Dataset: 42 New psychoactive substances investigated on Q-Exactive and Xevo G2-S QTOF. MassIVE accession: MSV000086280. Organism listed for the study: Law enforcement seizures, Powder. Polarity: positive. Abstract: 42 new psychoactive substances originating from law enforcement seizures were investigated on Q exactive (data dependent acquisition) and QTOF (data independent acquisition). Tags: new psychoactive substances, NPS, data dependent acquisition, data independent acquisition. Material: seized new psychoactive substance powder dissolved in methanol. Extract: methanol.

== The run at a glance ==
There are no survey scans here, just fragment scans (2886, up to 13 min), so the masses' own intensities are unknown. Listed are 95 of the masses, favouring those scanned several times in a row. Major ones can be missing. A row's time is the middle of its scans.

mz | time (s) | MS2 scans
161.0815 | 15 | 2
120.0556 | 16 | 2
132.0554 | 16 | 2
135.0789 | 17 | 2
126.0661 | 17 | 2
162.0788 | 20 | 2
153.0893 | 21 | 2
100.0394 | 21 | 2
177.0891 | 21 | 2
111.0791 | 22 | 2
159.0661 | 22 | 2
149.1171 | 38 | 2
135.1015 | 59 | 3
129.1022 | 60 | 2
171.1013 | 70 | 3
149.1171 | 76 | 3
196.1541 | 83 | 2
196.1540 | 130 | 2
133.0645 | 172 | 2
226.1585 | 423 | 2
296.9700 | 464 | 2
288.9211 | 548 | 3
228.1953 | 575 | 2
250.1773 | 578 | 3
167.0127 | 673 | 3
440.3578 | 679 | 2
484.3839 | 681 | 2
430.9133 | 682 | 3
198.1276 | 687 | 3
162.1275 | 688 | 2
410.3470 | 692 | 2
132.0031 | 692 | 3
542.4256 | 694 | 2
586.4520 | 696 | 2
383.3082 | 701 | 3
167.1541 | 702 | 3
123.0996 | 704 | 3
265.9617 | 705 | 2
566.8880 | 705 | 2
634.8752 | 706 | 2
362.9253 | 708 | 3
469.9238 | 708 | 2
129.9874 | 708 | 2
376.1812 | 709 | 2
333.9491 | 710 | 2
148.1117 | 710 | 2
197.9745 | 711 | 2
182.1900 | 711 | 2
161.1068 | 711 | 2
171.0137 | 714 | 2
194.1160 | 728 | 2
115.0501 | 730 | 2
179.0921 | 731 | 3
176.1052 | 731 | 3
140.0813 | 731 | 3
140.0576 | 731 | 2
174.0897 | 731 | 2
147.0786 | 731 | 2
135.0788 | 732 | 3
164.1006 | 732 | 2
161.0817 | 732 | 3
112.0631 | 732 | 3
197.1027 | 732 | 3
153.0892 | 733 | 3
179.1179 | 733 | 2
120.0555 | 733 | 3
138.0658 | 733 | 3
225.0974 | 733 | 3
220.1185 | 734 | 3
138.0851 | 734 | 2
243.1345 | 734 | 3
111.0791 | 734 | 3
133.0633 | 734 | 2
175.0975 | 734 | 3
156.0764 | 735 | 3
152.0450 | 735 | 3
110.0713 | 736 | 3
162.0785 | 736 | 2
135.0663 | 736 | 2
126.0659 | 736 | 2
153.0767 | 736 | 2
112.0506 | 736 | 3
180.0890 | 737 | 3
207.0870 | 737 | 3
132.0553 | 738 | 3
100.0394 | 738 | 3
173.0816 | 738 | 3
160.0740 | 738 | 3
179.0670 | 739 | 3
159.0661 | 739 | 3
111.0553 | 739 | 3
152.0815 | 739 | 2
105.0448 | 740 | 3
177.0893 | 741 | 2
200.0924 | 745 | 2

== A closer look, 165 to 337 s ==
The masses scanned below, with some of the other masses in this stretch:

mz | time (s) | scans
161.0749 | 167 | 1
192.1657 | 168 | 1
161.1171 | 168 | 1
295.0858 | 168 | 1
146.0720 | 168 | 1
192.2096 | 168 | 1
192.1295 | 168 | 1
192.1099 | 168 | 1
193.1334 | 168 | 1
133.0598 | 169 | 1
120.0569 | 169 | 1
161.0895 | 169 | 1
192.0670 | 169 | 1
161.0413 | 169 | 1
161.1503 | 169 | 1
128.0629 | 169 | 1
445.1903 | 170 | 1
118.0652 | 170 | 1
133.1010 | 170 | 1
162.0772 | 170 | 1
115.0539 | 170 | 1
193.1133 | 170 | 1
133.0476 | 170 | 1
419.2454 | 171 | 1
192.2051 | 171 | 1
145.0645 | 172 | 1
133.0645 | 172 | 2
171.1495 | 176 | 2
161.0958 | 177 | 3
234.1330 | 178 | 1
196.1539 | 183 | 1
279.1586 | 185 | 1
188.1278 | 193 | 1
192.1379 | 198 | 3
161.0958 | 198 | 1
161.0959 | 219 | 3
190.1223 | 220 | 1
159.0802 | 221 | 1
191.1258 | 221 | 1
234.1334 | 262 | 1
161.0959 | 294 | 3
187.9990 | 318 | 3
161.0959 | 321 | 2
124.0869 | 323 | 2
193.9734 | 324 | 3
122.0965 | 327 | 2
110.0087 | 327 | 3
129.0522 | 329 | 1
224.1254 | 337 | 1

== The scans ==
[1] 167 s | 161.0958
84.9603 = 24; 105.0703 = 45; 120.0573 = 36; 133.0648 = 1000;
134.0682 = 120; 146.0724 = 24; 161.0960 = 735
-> Composition C11H13O+; not identified further. Confidence 1.00.
Chance of each structure for C11H14O2 [M+H-H2O]+:
3-(4-ethylphenyl)propanoic Acid, CCc1ccc(CCC(=O)O)cc1 6%
Ethyl 3-phenylpropionate, CCOC(=O)CCc1ccccc1 6%
none of these 88%
Fragment ions:
m/z 105.0703 C8H9+ (C3H4O lost)
m/z 133.0648 C9H9O+ (C2H4 lost)
m/z 161.0960 C11H13O+ (precursor)

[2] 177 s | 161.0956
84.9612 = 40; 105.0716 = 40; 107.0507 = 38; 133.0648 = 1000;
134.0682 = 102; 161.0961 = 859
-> Tentative composition C11H13O+. Possibly formed in the source. Confidence 0.88.
Fragment ions:
m/z 133.0648 C9H9O+ (C2H4 lost)
m/z 161.0961 C11H13O+ (precursor)

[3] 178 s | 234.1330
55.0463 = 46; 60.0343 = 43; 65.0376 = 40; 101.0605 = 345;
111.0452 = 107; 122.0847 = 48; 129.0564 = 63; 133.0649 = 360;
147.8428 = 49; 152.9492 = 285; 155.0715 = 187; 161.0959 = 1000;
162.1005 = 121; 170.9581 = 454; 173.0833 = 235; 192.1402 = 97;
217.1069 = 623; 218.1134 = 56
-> Composition C10H20NO5+; not identified further. This scan alone may not settle the call. Some main peaks are unassigned, so the spectrum may be mixed.

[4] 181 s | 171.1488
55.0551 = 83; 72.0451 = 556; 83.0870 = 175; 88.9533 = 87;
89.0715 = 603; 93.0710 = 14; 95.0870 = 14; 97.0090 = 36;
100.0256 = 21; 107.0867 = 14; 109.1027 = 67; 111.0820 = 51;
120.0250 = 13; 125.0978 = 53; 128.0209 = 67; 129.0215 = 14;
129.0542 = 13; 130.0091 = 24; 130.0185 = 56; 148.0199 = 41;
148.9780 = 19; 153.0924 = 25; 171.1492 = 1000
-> C9H19N2O+; most likely C9H18N2O as [M+H]+. No structure assigned. Confidence 0.91.
Chance of each structure for C9H18N2O [M+H]+:
3-Cyclohexyl-1,1-dimethylurea, CN(C)C(=O)NC1CCCCC1 49%
none of these 51%
Fragment ions:
m/z 55.0551 C4H7+
m/z 72.0451 C3H6NO+ (C6H13N lost)
m/z 83.0870 C6H11+ (C3H8N2O lost)
m/z 89.0715 C3H9N2O+ (C6H10 lost)
m/z 109.1027 C8H13+ (CH6N2O lost)
m/z 111.0820 C7H11O+ (C2H8N2 lost)
m/z 125.0978 C8H13O+ (CH6N2 lost)
m/z 171.1492 C9H19N2O+ (precursor)

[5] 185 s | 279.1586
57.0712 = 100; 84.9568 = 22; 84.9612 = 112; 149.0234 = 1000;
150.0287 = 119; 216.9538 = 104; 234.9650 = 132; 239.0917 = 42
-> C16H23O4+; most likely C16H22O4 as [M+H]+. No structure assigned. Confidence 0.99.
Fragment ions:
m/z 57.0712 C4H9+
m/z 149.0234 C8H5O3+

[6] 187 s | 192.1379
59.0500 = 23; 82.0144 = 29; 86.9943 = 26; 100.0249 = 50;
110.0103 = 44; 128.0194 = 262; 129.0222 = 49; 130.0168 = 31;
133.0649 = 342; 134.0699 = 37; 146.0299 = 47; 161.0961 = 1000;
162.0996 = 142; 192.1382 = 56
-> Composition C12H18NO+; not identified further. Confidence 1.00.
Fragment ions:
m/z 133.0649 C9H9O+ (C3H9N lost)
m/z 161.0961 C11H13O+ (CH5N lost)
m/z 192.1382 C12H18NO+ (precursor)

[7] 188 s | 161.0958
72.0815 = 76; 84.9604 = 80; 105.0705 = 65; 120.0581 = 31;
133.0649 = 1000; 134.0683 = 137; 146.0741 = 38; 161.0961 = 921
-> Tentative composition C11H13O+. Possibly formed in the source. Confidence 0.88.
Fragment ions:
m/z 105.0705 C8H9+ (C3H4O lost)
m/z 133.0649 C9H9O+ (C2H4 lost)
m/z 161.0961 C11H13O+ (precursor)

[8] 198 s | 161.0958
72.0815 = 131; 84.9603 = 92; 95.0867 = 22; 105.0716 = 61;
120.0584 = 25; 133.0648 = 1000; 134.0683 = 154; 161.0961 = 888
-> Tentative composition C11H13O+. Possibly formed in the source. Confidence 0.88.
Fragment ions:
m/z 105.0716 C8H9+ (C3H4O lost)
m/z 133.0648 C9H9O+ (C2H4 lost)
m/z 161.0961 C11H13O+ (precursor)

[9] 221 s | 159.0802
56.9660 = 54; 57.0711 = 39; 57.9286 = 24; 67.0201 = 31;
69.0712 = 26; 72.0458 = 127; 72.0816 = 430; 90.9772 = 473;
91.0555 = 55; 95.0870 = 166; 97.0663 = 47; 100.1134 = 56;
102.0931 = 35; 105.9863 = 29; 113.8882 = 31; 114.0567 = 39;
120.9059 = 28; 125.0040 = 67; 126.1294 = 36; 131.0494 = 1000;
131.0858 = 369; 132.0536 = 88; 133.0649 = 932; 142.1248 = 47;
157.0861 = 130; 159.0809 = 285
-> C11H11O+; most likely C11H10O as [M+H]+. No structure assigned. Confidence 0.72.
Chance of each structure:
Ethyl cinnamate, CCOC(=O)C=Cc1ccccc1 as [M+H-H2O]+ 7%
5-prop-2-enyl-1-benzofuran, C=CCc1ccc2occc2c1 as [M+H]+ 6%
6-prop-2-enyl-1-benzofuran, C=CCc1ccc2ccoc2c1 as [M+H]+ 6%
none of these 81%
Fragment ions:
m/z 91.0555 C7H7+ (C4H4O lost)
m/z 131.0494 C9H7O+ (C2H4 lost)
m/z 131.0858 C10H11+ (CO lost)
m/z 133.0649 C9H9O+ (C2H2 lost)
m/z 159.0809 C11H11O+ (precursor)

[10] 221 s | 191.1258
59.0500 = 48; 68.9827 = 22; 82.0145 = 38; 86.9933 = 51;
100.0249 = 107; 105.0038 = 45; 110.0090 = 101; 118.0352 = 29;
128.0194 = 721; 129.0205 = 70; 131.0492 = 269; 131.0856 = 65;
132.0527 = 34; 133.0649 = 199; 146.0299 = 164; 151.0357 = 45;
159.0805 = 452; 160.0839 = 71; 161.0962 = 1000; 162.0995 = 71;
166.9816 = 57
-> Tentative composition C9H19O4+. This spectrum alone may not be enough to confirm it. Some main peaks are unassigned, so the spectrum may be mixed.

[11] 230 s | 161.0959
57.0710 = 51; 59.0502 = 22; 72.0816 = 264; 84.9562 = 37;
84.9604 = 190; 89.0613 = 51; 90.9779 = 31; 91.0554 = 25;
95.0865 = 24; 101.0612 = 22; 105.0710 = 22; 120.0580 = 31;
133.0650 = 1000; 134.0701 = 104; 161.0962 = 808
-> Tentative composition C11H13O+. Possibly formed in the source. Confidence 0.60.
Fragment ions:
m/z 57.0710 C4H9+
m/z 133.0650 C9H9O+ (C2H4 lost)
m/z 161.0962 C11H13O+ (precursor)

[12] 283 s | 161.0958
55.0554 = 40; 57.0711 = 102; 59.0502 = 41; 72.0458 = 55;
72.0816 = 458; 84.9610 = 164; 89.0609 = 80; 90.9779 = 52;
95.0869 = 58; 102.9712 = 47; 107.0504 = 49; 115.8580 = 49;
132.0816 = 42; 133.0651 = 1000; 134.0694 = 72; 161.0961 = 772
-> Tentative composition C11H13O+. Possibly formed in the source. Confidence 0.62.
Fragment ions:
m/z 57.0711 C4H9+
m/z 59.0502 C3H7O+
m/z 95.0869 C7H11+ (C4H2O lost)
m/z 107.0504 C7H7O+ (C4H6 lost)
m/z 133.0651 C9H9O+ (C2H4 lost)
m/z 161.0961 C11H13O+ (precursor)

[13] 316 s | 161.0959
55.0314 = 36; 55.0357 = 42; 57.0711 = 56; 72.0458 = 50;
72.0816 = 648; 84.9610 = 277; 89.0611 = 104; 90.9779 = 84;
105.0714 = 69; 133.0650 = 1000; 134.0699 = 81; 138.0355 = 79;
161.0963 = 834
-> Tentative composition C11H13O+. Possibly formed in the source.

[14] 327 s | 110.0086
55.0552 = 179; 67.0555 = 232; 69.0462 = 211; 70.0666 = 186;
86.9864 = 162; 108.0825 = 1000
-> Formula: undetermined. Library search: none.

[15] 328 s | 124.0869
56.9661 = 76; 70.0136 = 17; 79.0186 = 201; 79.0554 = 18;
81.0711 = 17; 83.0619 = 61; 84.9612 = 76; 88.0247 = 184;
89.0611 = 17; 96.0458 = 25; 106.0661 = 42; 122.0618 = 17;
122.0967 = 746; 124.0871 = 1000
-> By mass alone: 83.0619 C4H7N2+. Formula: undetermined. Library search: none.

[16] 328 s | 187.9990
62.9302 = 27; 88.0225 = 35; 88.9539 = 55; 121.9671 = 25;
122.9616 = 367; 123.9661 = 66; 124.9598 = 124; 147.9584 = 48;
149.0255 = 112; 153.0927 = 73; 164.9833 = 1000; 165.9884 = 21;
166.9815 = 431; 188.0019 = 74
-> Likely inorganic or metal-containing ion. Confidence 0.80.

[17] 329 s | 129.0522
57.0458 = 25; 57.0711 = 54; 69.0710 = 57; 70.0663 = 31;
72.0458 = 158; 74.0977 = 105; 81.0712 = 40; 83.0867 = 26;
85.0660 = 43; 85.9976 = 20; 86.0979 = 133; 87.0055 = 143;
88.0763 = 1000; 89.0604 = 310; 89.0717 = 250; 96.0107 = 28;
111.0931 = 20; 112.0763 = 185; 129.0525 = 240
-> Precursor loses C3H6 to 87.0055. By mass alone: 89.0604 C4H9O2+, 57.0711 C4H9+. Commonly read as 89.0604 (polyethylene glycol unit), though other structures fit. Formula: undetermined. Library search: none.

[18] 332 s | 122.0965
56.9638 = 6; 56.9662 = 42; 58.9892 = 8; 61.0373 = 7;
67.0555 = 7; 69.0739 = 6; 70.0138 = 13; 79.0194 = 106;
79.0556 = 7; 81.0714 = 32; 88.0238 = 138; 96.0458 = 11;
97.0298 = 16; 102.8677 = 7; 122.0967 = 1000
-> Composition C8H12N+; not identified further. This scan alone may not settle the call.

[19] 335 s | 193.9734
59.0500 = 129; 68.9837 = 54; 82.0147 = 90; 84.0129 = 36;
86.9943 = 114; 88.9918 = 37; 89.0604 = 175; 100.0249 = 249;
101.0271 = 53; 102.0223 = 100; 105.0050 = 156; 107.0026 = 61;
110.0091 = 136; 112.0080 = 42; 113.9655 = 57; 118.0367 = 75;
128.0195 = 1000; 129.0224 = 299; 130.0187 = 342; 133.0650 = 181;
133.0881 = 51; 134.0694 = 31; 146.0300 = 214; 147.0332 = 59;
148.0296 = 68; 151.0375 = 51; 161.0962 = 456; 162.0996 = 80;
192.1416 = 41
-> Formula: undetermined. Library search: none.

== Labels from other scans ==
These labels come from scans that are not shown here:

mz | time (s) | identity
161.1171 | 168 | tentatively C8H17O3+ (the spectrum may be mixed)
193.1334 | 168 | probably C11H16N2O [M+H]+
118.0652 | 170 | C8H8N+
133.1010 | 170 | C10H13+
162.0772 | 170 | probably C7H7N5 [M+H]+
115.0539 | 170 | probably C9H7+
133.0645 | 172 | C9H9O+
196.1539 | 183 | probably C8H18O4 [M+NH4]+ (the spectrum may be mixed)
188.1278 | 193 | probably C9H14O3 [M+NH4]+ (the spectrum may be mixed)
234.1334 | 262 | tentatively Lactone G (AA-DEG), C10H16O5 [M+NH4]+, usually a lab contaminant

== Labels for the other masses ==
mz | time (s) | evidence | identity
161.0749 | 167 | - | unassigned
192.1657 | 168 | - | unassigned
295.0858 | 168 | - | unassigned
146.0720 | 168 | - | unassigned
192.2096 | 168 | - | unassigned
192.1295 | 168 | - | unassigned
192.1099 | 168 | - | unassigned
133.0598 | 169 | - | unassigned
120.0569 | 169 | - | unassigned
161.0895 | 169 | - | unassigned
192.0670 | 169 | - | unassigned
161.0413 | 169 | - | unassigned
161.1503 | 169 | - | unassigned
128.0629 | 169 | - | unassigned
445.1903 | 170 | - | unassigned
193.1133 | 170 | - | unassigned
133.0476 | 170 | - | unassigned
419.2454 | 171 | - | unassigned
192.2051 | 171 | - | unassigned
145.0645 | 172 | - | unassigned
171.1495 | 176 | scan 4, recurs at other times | probably C9H18N2O [M+H]+ (perhaps background, or a peak's tail)
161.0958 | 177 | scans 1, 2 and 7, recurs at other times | C11H13O+ (perhaps background, or a peak's tail)
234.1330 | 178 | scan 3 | probably C10H20NO5+ (the spectrum may be mixed)
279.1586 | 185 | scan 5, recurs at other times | probably C16H22O4 [M+H]+ (perhaps background, or a peak's tail)
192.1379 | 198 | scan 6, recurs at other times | C12H18NO+ (perhaps background, or a peak's tail)
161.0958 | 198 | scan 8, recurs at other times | tentatively C11H13O+ (perhaps background, or a peak's tail)
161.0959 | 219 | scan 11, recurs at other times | tentatively C11H13O+ (perhaps background, or a peak's tail)
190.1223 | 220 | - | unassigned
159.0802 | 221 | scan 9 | probably C11H10O [M+H]+
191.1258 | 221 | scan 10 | tentatively C9H19O4+ (the spectrum may be mixed)
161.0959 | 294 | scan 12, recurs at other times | tentatively C11H13O+ (perhaps background, or a peak's tail)
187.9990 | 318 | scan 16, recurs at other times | probably an inorganic or metal-containing ion (perhaps background, or a peak's tail)
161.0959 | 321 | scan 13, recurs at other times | tentatively C11H13O+ (perhaps background, or a peak's tail)
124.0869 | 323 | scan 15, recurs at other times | unassigned (perhaps background, or a peak's tail)
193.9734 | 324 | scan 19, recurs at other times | unassigned (perhaps background, or a peak's tail)
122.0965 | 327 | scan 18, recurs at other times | probably C8H12N+ (perhaps background, or a peak's tail)
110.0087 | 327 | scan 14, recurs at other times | unassigned (perhaps background, or a peak's tail)
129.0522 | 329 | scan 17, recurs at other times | unassigned (perhaps background, or a peak's tail)
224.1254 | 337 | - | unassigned